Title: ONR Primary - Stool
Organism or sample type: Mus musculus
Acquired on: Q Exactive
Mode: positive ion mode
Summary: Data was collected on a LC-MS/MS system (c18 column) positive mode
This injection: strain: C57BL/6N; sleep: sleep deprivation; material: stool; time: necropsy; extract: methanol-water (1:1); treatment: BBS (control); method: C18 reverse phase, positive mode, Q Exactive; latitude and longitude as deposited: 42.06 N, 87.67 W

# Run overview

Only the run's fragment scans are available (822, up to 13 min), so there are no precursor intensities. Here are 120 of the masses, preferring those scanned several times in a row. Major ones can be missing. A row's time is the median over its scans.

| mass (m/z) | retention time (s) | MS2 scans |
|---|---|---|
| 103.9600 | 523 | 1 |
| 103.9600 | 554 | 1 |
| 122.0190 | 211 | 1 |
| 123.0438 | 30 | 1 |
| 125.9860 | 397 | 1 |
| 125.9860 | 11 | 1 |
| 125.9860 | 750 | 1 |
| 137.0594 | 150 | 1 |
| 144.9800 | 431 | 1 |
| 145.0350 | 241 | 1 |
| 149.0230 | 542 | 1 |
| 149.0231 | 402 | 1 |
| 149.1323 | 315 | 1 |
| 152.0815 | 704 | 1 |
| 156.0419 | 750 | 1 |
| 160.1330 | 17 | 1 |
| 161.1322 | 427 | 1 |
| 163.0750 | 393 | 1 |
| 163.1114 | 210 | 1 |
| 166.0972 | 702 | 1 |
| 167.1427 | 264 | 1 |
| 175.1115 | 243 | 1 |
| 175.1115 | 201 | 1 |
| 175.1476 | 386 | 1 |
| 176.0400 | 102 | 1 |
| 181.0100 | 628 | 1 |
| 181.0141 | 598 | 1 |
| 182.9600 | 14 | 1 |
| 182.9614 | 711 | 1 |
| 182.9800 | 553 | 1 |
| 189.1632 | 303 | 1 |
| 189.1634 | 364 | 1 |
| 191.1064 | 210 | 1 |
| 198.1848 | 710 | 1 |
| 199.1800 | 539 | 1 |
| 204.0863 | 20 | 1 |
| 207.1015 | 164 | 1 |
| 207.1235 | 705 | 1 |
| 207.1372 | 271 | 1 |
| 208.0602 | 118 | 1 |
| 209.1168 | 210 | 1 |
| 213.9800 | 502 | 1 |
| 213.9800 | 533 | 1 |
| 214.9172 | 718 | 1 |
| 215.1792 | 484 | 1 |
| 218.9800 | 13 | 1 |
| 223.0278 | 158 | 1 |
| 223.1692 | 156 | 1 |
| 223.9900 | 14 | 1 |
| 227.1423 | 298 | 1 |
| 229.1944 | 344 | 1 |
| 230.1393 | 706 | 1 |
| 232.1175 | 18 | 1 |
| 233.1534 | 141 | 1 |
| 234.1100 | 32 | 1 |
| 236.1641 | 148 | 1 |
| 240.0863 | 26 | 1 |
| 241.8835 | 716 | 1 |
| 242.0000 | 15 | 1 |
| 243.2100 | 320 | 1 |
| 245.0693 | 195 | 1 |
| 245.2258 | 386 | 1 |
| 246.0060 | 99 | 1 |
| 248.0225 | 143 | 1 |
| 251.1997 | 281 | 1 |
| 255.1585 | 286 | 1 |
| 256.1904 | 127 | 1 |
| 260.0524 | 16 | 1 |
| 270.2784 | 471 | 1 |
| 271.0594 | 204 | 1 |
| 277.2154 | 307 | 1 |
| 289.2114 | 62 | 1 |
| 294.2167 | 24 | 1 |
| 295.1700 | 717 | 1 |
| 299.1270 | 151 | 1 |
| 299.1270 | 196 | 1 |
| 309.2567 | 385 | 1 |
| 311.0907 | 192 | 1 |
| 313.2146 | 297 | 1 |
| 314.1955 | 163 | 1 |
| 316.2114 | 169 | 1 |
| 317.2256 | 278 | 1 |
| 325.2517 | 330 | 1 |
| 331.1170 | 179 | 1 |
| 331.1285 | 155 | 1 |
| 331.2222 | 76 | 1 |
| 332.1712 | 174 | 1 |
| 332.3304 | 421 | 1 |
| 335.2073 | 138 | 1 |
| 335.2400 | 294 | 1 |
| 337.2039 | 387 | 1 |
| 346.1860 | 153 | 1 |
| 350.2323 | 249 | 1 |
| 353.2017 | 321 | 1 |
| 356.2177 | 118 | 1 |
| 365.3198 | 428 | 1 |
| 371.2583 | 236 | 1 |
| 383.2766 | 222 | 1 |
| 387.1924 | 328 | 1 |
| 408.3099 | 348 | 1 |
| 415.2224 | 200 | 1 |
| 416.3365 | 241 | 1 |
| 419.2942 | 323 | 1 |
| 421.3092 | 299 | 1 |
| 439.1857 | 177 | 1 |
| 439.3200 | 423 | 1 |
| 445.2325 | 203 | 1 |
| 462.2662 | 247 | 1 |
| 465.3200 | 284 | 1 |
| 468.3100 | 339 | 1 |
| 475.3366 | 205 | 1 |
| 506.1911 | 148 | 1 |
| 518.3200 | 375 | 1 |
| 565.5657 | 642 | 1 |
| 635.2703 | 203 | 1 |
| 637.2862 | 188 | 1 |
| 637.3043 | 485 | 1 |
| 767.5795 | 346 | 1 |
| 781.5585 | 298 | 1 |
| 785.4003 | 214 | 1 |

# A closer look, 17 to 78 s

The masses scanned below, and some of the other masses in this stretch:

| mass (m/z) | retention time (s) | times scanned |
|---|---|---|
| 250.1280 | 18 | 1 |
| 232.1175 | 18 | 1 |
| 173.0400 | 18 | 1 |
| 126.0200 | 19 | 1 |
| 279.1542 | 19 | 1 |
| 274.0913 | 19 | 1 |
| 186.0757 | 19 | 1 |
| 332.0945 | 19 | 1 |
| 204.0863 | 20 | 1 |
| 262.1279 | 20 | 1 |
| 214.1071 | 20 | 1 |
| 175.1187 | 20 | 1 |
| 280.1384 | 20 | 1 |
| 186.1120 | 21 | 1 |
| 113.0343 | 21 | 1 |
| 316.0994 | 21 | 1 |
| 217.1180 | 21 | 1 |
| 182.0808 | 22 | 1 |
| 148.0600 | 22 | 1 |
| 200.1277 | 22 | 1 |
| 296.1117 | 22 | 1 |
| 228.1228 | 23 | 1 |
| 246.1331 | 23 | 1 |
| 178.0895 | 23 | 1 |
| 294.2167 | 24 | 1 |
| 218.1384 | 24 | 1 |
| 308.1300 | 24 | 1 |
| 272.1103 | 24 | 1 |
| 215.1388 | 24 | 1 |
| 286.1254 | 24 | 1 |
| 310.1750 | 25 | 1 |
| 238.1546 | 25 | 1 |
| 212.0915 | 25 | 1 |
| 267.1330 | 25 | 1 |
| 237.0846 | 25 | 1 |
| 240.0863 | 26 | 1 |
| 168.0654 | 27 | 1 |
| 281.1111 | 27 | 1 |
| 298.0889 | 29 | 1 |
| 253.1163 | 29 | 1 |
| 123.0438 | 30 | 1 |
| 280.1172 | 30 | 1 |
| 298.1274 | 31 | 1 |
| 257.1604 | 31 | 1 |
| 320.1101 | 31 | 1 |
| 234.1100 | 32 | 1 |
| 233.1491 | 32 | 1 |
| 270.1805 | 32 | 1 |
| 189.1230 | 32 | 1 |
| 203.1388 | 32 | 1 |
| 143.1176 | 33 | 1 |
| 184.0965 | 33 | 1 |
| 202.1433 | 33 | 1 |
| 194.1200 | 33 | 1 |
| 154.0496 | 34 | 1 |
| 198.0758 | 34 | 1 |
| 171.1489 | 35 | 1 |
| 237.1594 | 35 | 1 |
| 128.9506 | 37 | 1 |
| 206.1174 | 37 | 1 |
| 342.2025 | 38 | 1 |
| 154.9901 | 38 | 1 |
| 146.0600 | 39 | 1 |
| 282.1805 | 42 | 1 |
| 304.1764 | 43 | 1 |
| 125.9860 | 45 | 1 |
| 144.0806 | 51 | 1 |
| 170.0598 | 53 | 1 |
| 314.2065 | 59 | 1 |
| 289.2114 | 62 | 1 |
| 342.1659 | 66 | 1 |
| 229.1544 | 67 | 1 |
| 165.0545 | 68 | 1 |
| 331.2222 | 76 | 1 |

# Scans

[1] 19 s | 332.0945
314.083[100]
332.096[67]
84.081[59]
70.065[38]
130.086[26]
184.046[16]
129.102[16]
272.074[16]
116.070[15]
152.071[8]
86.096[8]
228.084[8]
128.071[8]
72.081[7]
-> Ion C11H19NNaO9+, likely [M+Na]+ of C11H19NO9; structure open.
Structure candidates for C11H19NO9 [M+Na]+, most likely first: N-acetylneuraminate, CC(=O)NC1C(O)CC(O)(C(=O)O)OC1C(O)C(O)CO: 28%; CC(=O)NC(O)(CC(=O)C(=O)O)CC(O)C(O)C(O)CO: 8%; CC(=O)N(O)C1C(O)CC(O)(C(=O)O)OC1CC(O)CO: 7%; CC(=O)NC1CC(O)(C(=O)O)OC(C(O)C(O)CO)C1O: 7%; something else: 50%
Peak assignments: m/z 70.065 C4H8N+; m/z 72.081 C4H10N+; m/z 84.081 C5H10N+; m/z 86.096 C5H12N+; m/z 116.070 C5H10NO2+; m/z 128.071 C6H10NO2+; m/z 130.086 C6H12NO2+; m/z 152.071 C8H10NO2+; m/z 184.046 C4H10NO7+ (C7H9NaO2 lost); m/z 228.084 C8H15NNaO5+ (C3H4O4 lost); m/z 272.074 C9H15NNaO7+ (C2H4O2 lost); m/z 314.083 C11H17NNaO8+ (H2O lost); m/z 332.096 C11H19NNaO9+ precursor

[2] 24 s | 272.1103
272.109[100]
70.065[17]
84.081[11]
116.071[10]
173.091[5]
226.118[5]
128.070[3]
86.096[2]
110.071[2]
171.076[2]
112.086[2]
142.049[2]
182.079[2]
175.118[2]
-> Tentative composition C10H19NNaO6+. Another ion of the same compound would help confirm this.
Peak assignments: m/z 70.065 C4H8N+; m/z 84.081 C5H10N+ (C5H9NaO6 lost); m/z 86.096 C5H12N+ (C5H7NaO6 lost); m/z 116.071 C5H10NO2+ (C5H9NaO4 lost); m/z 128.070 C6H10NO2+ (C4H9NaO4 lost); m/z 142.049 C6H8NO3+; m/z 182.079 C7H13NNaO3+ (C3H6O3 lost); m/z 272.109 C10H19NNaO6+ precursor

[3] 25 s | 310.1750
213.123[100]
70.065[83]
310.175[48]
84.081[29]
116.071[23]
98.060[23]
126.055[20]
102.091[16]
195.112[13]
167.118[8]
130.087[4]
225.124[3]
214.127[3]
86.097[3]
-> Likely Pro-Pro-Pro, O=C(O)C1CCCN1C(=O)C1CCCN1C(=O)C1CCCN1 or a close isomer (C15H23N3O4, [M+H]+). Class: Polypeptides.
Peak assignments: m/z 70.065 C4H8N+; m/z 84.081 C5H10N+; m/z 98.060 C5H8NO+; m/z 102.091 C5H12NO+; m/z 116.071 C5H10NO2+ (C10H14N2O2 lost); m/z 126.055 C6H8NO2+ (C9H16N2O2 lost); m/z 130.087 C6H12NO2+ (C9H12N2O2 lost); m/z 167.118 C9H15N2O+ (C6H9NO3 lost); m/z 195.112 C10H15N2O2+ (C5H9NO2 lost); m/z 213.123 C10H17N2O3+ (C5H7NO lost); m/z 310.175 C15H24N3O4+ precursor

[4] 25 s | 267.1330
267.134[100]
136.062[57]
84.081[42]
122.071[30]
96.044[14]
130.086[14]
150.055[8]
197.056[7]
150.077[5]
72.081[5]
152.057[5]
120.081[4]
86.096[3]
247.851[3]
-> Tentative composition C13H19N2O4+. This scan alone may not settle the call.

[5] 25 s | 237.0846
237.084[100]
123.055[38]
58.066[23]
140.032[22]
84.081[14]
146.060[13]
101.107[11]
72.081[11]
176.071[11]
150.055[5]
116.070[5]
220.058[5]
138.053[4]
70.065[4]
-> Tentative composition C9H14N2NaO4+.
Peak assignments: m/z 58.066 C3H8N+ (C6H6NNaO4 lost); m/z 70.065 C4H8N+ (C5H6NNaO4 lost); m/z 72.081 C4H10N+ (C5H4NNaO4 lost); m/z 84.081 C5H10N+ (C4H4NNaO4 lost); m/z 101.107 C5H13N2+ (C4HNaO4 lost); m/z 116.070 C5H10NO2+ (C4H4NNaO2 lost); m/z 123.055 C6H7N2O+ (C3H7NaO3 lost); m/z 138.053 C5H9NNaO2+ (C4H5NO2 lost); m/z 140.032 C4H7NNaO3+ (C5H7NO lost); m/z 146.060 C9H8NO+; m/z 150.055 C8H8NO2+; m/z 220.058 C9H11NNaO4+ (NH3 lost); m/z 237.084 C9H14N2NaO4+ precursor

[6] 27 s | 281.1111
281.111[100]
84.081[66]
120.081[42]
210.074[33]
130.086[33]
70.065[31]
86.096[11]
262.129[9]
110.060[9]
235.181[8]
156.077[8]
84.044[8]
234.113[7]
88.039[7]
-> Tentative composition C11H18N2NaO5+. Another ion of the same compound would help confirm this.
Peak assignments: m/z 70.065 C4H8N+; m/z 84.044 C4H6NO+ (C7H12NNaO4 lost); m/z 84.081 C5H10N+ (C6H8NNaO5 lost); m/z 86.096 C5H12N+ (C6H6NNaO5 lost); m/z 88.039 C3H6NO2+ (C8H12NNaO3 lost); m/z 110.060 C6H8NO+ (C5H10NNaO4 lost); m/z 120.081 C8H10N+ (C3H8NNaO5 lost); m/z 130.086 C6H12NO2+ (C5H6NNaO3 lost); m/z 156.077 C9H11NNa+ (C2H7NO5 lost); m/z 210.074 C8H13NNaO4+ (C3H5NO lost); m/z 281.111 C11H18N2NaO5+ precursor

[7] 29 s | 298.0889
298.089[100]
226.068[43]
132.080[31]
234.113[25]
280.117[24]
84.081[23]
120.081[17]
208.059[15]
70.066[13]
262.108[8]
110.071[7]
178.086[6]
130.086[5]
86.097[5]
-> Tentative composition C11H17NNaO7+.
Structure candidates for C11H17NO7 [M+Na]+, most likely first: CC(O)=NC1C2OCC(O2)C(O)C1OC(C)C(=O)O: 30%; something else: 70%
Peak assignments: m/z 70.066 C4H8N+; m/z 84.081 C5H10N+; m/z 86.097 C5H12N+; m/z 120.081 C8H10N+ (C3H7NaO7 lost); m/z 130.086 C6H12NO2+ (C5H5NaO5 lost); m/z 132.080 C9H10N+; m/z 178.086 C10H12NO2+; m/z 208.059 C8H11NNaO4+ (C3H6O3 lost); m/z 226.068 C8H13NNaO5+ (C3H4O2 lost); m/z 298.089 C11H17NNaO7+ precursor

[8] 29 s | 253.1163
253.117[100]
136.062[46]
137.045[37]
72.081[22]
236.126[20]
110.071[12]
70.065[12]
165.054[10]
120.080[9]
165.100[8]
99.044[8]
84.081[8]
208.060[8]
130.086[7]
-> Losses from the precursor: C2H7N to 208.060. By mass alone: 136.062 C5H6N5+, 130.086 C6H12NO2+, 120.080 C8H10N+, 110.071 C5H8N3+, 84.081 C5H10N+, 72.081 C4H10N+, 70.065 C4H8N+. Often a marker: 136.062 (protonated adenine), 120.080 (phenylalanine immonium), 110.071 (histidine immonium); isomers are possible. No confident formula. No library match.

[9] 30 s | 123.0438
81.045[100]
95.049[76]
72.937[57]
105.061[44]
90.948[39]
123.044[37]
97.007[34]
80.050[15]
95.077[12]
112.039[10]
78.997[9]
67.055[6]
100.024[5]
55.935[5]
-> Ion C7H7O2+, likely [M+H]+ of C7H6O2; structure open.

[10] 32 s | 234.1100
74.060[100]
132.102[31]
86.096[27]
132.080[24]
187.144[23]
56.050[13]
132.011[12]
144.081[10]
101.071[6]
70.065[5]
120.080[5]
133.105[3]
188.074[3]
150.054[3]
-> Tentative composition C11H17NNaO3+. Another ion of the same compound would help confirm this.
Peak assignments: m/z 56.050 C3H6N+ (C8H11NaO3 lost); m/z 70.065 C4H8N+ (C7H9NaO3 lost); m/z 74.060 C3H8NO+ (C8H9NaO2 lost); m/z 86.096 C5H12N+ (C6H5NaO3 lost); m/z 120.080 C8H10N+ (C3H7NaO3 lost); m/z 132.080 C9H10N+; m/z 132.102 C6H14NO2+ (C5H3NaO lost); m/z 144.081 C10H10N+

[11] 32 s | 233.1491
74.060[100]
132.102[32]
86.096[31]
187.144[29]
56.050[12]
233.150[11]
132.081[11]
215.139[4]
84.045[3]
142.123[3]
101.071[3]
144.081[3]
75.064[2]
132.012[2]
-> Ion C10H21N2O4+, likely [M+H]+ of C10H20N2O4; structure open. Class: Carboxylic acids and derivatives.
Peak assignments: m/z 56.050 C3H6N+ (C7H15NO4 lost); m/z 74.060 C3H8NO+ (C7H13NO3 lost); m/z 86.096 C5H12N+ (C5H9NO4 lost); m/z 132.081 C9H10N+; m/z 132.102 C6H14NO2+ (C4H7NO2 lost); m/z 187.144 C9H19N2O2+ (CH2O2 lost); m/z 233.150 C10H21N2O4+ precursor

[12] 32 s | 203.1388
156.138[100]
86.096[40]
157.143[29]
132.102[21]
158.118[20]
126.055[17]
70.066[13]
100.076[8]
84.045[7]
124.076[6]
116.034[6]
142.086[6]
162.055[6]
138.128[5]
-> Ion C9H19N2O3+, likely [M+H]+ of C9H18N2O3; structure open.

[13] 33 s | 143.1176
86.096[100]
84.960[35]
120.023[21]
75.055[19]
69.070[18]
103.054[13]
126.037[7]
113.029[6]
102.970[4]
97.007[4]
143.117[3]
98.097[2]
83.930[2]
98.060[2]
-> Ion C7H15N2O+, likely [M+H]+ of C7H14N2O; structure open. Class: Carboxylic acids and derivatives.
Peak assignments: m/z 69.070 C5H9+ (C2H6N2O lost); m/z 75.055 C2H7N2O+ (C5H8 lost); m/z 86.096 C5H12N+ (C2H3NO lost); m/z 143.117 C7H15N2O+ precursor

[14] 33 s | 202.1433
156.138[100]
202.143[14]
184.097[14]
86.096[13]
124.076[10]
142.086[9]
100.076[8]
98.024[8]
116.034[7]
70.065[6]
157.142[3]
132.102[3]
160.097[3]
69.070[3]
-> Ion C10H20NO3+, likely [M+H]+ of C10H19NO3; structure open. Class: Carboxylic acids and derivatives.
Structure candidates for C10H19NO3 [M+H]+, most likely first: CC(=O)C(C)NC(CC(C)C)C(=O)O (in silico): 16%; CCC(C)C(NC(C)C(C)=O)C(=O)O (in silico): 4%; 4-methyl-2-(2-oxobutylamino)pentanoic acid, CCC(=O)CNC(CC(C)C)C(=O)O: 3%; something else: 77%
Peak assignments: m/z 70.065 C4H8N+ (C6H12O3 lost); m/z 86.096 C5H12N+ (C5H8O3 lost); m/z 98.024 C4H4NO2+; m/z 100.076 C5H10NO+ (C5H10O2 lost); m/z 116.034 C4H6NO3+ (C6H14 lost); m/z 124.076 C7H10NO+; m/z 142.086 C7H12NO2+ (C3H8O lost); m/z 156.138 C9H18NO+ (CH2O2 lost); m/z 202.143 C10H20NO3+ precursor

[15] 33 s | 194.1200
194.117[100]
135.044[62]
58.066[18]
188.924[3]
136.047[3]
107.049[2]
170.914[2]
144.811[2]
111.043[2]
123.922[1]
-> Ion C11H16NO2+, likely [M+H]+ of C11H15NO2; structure open.
Structure candidates for C11H15NO2 [M+H]+, most likely first: Butyl 4-aminobenzoate, CCCCOC(=O)c1ccc(N)cc1: 30%; pentyl pyridine-4-carboxylate, CCCCCOC(=O)c1ccncc1: 7%; something else: 63%
Peak assignments: m/z 58.066 C3H8N+ (C8H8O2 lost); m/z 135.044 C8H7O2+ (C3H9N lost); m/z 194.117 C11H16NO2+ precursor

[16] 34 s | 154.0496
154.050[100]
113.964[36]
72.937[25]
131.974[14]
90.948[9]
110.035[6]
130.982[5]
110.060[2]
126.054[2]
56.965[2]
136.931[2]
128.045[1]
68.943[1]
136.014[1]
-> Reads as inorganic or metal-containing ion.

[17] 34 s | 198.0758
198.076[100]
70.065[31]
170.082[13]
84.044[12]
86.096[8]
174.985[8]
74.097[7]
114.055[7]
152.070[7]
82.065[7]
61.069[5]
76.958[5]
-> Composition C9H12NO4+; not identified further. Class: Carboxylic acids and derivatives.
Structure candidates for C9H13NO5 [M+H-H2O]+, most likely first: Succinyl-L-proline, O=C(O)CCC(=O)N1CCCC1C(=O)O: 25%; something else: 75%
Peak assignments: m/z 70.065 C4H8N+ (C5H4O4 lost); m/z 82.065 C5H8N+ (C4H4O4 lost); m/z 84.044 C4H6NO+ (C5H6O3 lost); m/z 114.055 C5H8NO2+ (C4H4O2 lost); m/z 152.070 C8H10NO2+ (CH2O2 lost); m/z 170.082 C8H12NO3+ (CO lost); m/z 198.076 C9H12NO4+ precursor

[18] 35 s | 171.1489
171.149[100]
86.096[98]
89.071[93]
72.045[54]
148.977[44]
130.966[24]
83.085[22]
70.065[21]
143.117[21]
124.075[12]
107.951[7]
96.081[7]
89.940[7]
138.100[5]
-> Ion C9H19N2O+, likely [M+H]+ of C9H18N2O; structure open.
Peak assignments: m/z 70.065 C4H8N+ (C5H11NO lost); m/z 72.045 C3H6NO+ (C6H13N lost); m/z 83.085 C6H11+ (C3H8N2O lost); m/z 86.096 C5H12N+ (C4H7NO lost); m/z 89.071 C3H9N2O+ (C6H10 lost); m/z 96.081 C6H10N+ (C3H9NO lost); m/z 143.117 C7H15N2O+ (C2H4 lost); m/z 171.149 C9H19N2O+ precursor

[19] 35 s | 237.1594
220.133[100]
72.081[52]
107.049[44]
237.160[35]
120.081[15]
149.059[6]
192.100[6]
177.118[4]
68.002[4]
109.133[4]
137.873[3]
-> [M+H]+ of C13H20N2O2; best candidate, uncertain: N-(4-aminobutyl)-3-(4-hydroxyphenyl)propanimidic acid, NCCCCNC(=O)CCc1ccc(O)cc1.
Structure candidates for C13H20N2O2 [M+H]+, most likely first: N-(4-aminobutyl)-3-(4-hydroxyphenyl)propanimidic acid, NCCCCNC(=O)CCc1ccc(O)cc1: 64%; N-(4-aminobutyl)-3-(2-hydroxyphenyl)propanamide, NCCCCNC(=O)CCc1ccccc1O: 3%; something else: 33%
Peak assignments: m/z 72.081 C4H10N+ (C9H11NO2 lost); m/z 107.049 C7H7O+ (C6H14N2O lost); m/z 120.081 C8H10N+ (C5H11NO2 lost); m/z 149.059 C9H9O2+ (C4H12N2 lost); m/z 220.133 C13H18NO2+ (NH3 lost); m/z 237.160 C13H21N2O2+ precursor

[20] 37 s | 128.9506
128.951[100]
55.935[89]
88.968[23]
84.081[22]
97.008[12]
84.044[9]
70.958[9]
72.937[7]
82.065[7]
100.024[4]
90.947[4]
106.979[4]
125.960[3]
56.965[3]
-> Reads as inorganic or metal-containing ion.

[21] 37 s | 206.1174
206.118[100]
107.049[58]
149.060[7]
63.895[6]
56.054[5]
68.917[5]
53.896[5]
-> Composition C12H16NO2+; not identified further.
Peak assignments: m/z 107.049 C7H7O+ (C5H9NO lost); m/z 149.060 C9H9O2+ (C3H7N lost); m/z 206.118 C12H16NO2+ precursor

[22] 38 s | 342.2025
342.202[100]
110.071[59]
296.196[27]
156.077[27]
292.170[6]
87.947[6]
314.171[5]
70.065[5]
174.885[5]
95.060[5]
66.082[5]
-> Ion C16H28N3O5+, likely [M+H]+ of C16H27N3O5; structure open. Class: Carboxylic acids and derivatives.
Structure candidates for C16H27N3O5 [M+H]+, most likely first: O=C(CC(O)CCCCCCCO)NC(Cc1cnc[nH]1)C(=O)O (in silico): 16%; something else: 84%
Peak assignments: m/z 70.065 C4H8N+; m/z 95.060 C5H7N2+; m/z 110.071 C5H8N3+; m/z 156.077 C6H10N3O2+ (C10H18O3 lost); m/z 296.196 C15H26N3O3+ (CH2O2 lost); m/z 314.171 C14H24N3O5+ (C2H4 lost); m/z 342.202 C16H28N3O5+ precursor

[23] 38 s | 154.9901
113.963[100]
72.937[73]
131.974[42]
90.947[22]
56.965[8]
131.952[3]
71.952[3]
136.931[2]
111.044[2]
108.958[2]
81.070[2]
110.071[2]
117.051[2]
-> Reads as inorganic or metal-containing ion.

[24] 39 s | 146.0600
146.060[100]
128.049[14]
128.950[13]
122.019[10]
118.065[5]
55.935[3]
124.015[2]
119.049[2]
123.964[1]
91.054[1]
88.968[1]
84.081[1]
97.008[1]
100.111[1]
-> Composition C9H8NO+; not identified further.

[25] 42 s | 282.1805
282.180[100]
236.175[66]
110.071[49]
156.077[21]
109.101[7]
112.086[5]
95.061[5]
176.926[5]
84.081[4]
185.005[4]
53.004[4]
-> Likely 3-(1H-imidazol-5-yl)-2-(octanoylamino)propanoic acid, CCCCCCCC(=O)NC(Cc1cnc[nH]1)C(=O)O or a close isomer (C14H23N3O3, [M+H]+). Class: Carboxylic acids and derivatives.
Structure candidates for C14H23N3O3 [M+H]+, most likely first: 3-(1H-imidazol-5-yl)-2-(octanoylamino)propanoic acid, CCCCCCCC(=O)NC(Cc1cnc[nH]1)C(=O)O: 22%; something else: 78%
Peak assignments: m/z 84.081 C5H10N+ (C9H14N2O3 lost); m/z 95.061 C5H7N2+ (C9H17NO3 lost); m/z 109.101 C8H13+ (C6H11N3O3 lost); m/z 110.071 C5H8N3+ (C9H16O3 lost); m/z 112.086 C5H10N3+ (C9H14O3 lost); m/z 156.077 C6H10N3O2+ (C8H14O lost); m/z 236.175 C13H22N3O+ (CH2O2 lost); m/z 282.180 C14H24N3O3+ precursor

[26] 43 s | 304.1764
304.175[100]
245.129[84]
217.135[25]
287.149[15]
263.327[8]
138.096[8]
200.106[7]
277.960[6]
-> Ion C15H22N5O2+, likely [M+H]+ of C15H21N5O2; structure open.
Structure candidates for C15H21N5O2 [M+H]+, most likely first: N=C(N)NCCCC1NC(=O)C(Cc2ccccc2)NC1=O: 41%; something else: 59%
Peak assignments: m/z 200.106 C13H14NO+ (C2H8N4O lost); m/z 245.129 C14H17N2O2+ (CH5N3 lost); m/z 287.149 C15H19N4O2+ (NH3 lost); m/z 304.175 C15H22N5O2+ precursor

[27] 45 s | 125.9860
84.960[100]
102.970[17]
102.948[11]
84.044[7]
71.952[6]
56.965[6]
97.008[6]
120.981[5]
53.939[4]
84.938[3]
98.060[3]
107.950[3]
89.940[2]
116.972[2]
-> Reads as inorganic or metal-containing ion.

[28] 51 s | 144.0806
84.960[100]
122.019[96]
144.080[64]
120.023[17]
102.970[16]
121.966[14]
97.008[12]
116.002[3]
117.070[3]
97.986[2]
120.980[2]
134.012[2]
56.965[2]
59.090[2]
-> Tentative composition C10H10N+. This spectrum alone may not be enough to confirm it. Some main peaks are unassigned, so the spectrum may be mixed.

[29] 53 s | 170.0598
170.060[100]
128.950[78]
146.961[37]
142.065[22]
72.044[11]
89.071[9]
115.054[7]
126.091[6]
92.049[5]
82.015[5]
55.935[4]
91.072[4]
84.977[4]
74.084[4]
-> Composition C11H8NO+; not identified further. This scan alone may not settle the call.

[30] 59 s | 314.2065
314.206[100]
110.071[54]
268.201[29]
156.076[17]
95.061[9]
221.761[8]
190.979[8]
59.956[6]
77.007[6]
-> Composition C15H28N3O4+; not identified further.
Peak assignments: m/z 95.061 C5H7N2+; m/z 110.071 C5H8N3+; m/z 156.076 C6H10N3O2+ (C9H18O2 lost); m/z 268.201 C14H26N3O2+ (CH2O2 lost); m/z 314.206 C15H28N3O4+ precursor

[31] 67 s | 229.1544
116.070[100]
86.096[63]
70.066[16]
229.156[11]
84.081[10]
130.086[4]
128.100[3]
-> [M+H]+ of C11H20N2O3; a weak lead is H-Ile-Pro-OH, CCC(C)C(N)C(=O)N1CCCC1C(=O)O or something close to it. Class: Carboxylic acids and derivatives.
Structure candidates for C11H20N2O3 [M+H]+, most likely first: H-Ile-Pro-OH, CCC(C)C(N)C(=O)N1CCCC1C(=O)O: 18%; Leucylproline, CC(C)CC(N)C(=O)N1CCCC1C(=O)O: 14%; something else: 68%
Peak assignments: m/z 70.066 C4H8N+ (C7H13NO3 lost); m/z 84.081 C5H10N+ (C6H11NO3 lost); m/z 86.096 C5H12N+ (C6H9NO3 lost); m/z 116.070 C5H10NO2+ (C6H11NO lost); m/z 130.086 C6H12NO2+ (C5H9NO lost); m/z 229.156 C11H21N2O3+ precursor

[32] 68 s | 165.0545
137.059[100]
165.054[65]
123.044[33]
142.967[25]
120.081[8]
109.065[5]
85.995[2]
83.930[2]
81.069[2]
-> Composition C9H9O3+; not identified further.
Peak assignments: m/z 109.065 C7H9O+ (C2O2 lost); m/z 123.044 C7H7O2+ (C2H2O lost); m/z 137.059 C8H9O2+ (CO lost); m/z 165.054 C9H9O3+ precursor

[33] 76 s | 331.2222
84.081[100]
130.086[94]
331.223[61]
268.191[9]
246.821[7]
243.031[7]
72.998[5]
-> Ion C16H31N2O5+, likely [M+H]+ of C16H30N2O5; structure open. Class: Carboxylic acids and derivatives.
Structure candidates for C16H30N2O5 [M+H]+, most likely first: NC(CCCCNC(=O)CCCCCCCCC(=O)O)C(=O)O (in silico): 12%; NCCCCC(NC(=O)CCCCCCCCC(=O)O)C(=O)O (in silico): 7%; something else: 81%
Peak assignments: m/z 84.081 C5H10N+; m/z 130.086 C6H12NO2+; m/z 268.191 C15H26NO3+ (CH5NO2 lost); m/z 331.223 C16H31N2O5+ precursor

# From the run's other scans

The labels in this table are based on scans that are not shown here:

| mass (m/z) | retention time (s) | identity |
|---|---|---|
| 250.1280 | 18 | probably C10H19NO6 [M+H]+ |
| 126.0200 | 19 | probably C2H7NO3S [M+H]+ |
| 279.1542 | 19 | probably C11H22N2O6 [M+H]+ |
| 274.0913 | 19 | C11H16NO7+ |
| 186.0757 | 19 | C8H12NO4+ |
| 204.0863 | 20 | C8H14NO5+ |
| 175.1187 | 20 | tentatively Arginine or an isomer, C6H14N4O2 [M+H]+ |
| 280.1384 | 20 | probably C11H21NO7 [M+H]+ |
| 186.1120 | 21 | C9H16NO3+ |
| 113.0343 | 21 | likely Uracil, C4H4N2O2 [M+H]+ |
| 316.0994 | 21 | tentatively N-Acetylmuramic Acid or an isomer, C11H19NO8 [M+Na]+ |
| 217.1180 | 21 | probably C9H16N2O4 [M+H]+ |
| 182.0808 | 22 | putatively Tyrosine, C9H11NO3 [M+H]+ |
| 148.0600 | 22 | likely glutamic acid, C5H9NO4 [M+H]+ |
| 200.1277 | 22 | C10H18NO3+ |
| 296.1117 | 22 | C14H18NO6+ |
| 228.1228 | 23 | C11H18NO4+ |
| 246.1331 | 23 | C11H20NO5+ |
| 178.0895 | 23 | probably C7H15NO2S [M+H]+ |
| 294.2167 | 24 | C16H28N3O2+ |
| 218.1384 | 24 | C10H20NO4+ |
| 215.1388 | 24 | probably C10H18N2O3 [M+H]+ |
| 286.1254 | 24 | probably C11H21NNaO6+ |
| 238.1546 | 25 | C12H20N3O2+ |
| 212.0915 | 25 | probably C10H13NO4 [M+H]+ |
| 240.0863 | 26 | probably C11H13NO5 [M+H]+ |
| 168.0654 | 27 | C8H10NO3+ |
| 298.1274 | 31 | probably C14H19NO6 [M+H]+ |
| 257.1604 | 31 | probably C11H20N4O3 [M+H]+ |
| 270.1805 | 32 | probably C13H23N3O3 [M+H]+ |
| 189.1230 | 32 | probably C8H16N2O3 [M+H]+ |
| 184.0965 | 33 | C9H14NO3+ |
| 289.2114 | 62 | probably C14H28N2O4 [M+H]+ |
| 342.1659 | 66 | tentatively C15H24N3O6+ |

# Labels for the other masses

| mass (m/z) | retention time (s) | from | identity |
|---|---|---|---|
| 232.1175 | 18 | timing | probably [M+H-H2O]+ of the molecule that gives 250.1280 (C10H19NO6) |
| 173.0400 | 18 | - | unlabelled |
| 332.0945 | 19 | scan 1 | probably C11H19NO9 [M+Na]+ |
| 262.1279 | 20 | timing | probably [M+H-NH3]+ of the molecule that gives 279.1542 (C11H22N2O6) |
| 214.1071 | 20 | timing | probably [M+H-2H2O]+ of the molecule that gives 250.1280 (C10H19NO6) |
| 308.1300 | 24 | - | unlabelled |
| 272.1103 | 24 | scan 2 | tentatively C10H19NNaO6+ |
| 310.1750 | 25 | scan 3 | likely Pro-Pro-Pro or an isomer, C15H23N3O4 [M+H]+ |
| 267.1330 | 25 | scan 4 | tentatively C13H19N2O4+ |
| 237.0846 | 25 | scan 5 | tentatively C9H14N2NaO4+ |
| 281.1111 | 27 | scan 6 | tentatively C11H18N2NaO5+ |
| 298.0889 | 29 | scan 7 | tentatively C11H17NNaO7+ |
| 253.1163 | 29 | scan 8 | unlabelled |
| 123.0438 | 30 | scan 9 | probably C7H6O2 [M+H]+ |
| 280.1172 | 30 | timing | probably [M+H-H2O]+ of the molecule that gives 298.1274 (C14H19NO6) |
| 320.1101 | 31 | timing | probably [M+Na]+ of the molecule that gives 298.1274 (C14H19NO6) |
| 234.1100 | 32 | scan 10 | tentatively C11H17NNaO3+ |
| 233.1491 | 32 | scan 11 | probably C10H20N2O4 [M+H]+ |
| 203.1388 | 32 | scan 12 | probably C9H18N2O3 [M+H]+ |
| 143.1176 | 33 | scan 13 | probably C7H14N2O [M+H]+ |
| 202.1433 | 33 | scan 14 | probably C10H19NO3 [M+H]+ |
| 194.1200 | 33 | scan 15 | probably C11H15NO2 [M+H]+ |
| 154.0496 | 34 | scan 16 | probably an inorganic or metal-containing ion |
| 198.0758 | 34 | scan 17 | C9H12NO4+ |
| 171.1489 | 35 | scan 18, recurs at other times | probably C9H18N2O [M+H]+ (perhaps background, or a peak's tail) |
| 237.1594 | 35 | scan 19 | tentatively N-(4-aminobutyl)-3-(4-hydroxyphenyl)propanimidic acid, C13H20N2O2 [M+H]+ |
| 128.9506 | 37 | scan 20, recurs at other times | probably an inorganic or metal-containing ion (perhaps background, or a peak's tail) |
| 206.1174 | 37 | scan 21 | C12H16NO2+ |
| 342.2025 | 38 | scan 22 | probably C16H27N3O5 [M+H]+ |
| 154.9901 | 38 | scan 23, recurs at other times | probably an inorganic or metal-containing ion (perhaps background, or a peak's tail) |
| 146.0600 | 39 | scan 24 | probably C9H8NO+ |
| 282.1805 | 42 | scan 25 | likely 3-(1H-imidazol-5-yl)-2-(octanoylamino)propanoic acid or an isomer, C14H23N3O3 [M+H]+ |
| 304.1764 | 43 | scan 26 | probably C15H21N5O2 [M+H]+ |
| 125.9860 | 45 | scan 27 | probably an inorganic or metal-containing ion |
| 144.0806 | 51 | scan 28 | tentatively C10H10N+ (the spectrum may be mixed) |
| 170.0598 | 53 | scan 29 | probably C11H8NO+ |
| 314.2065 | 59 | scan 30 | C15H28N3O4+ |
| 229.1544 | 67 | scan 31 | tentatively H-Ile-Pro-OH or an isomer, C11H20N2O3 [M+H]+ |
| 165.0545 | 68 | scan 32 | C9H9O3+ |
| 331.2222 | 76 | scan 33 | probably C16H30N2O5 [M+H]+ |

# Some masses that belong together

- At 18 s, 3 masses probably come from one molecule, C10H19NO6: 250.1280 [M+H]+, 232.1175 [M+H-H2O]+ and 214.1071 [M+H-2H2O]+.
- At 19 s, 2 masses probably come from one molecule, C11H22N2O6: 279.1542 [M+H]+ and 262.1279 [M+H-NH3]+.
- At 31 s, 3 masses probably come from one molecule, C14H19NO6: 298.1274 [M+H]+, 320.1101 [M+Na]+ and 280.1172 [M+H-H2O]+.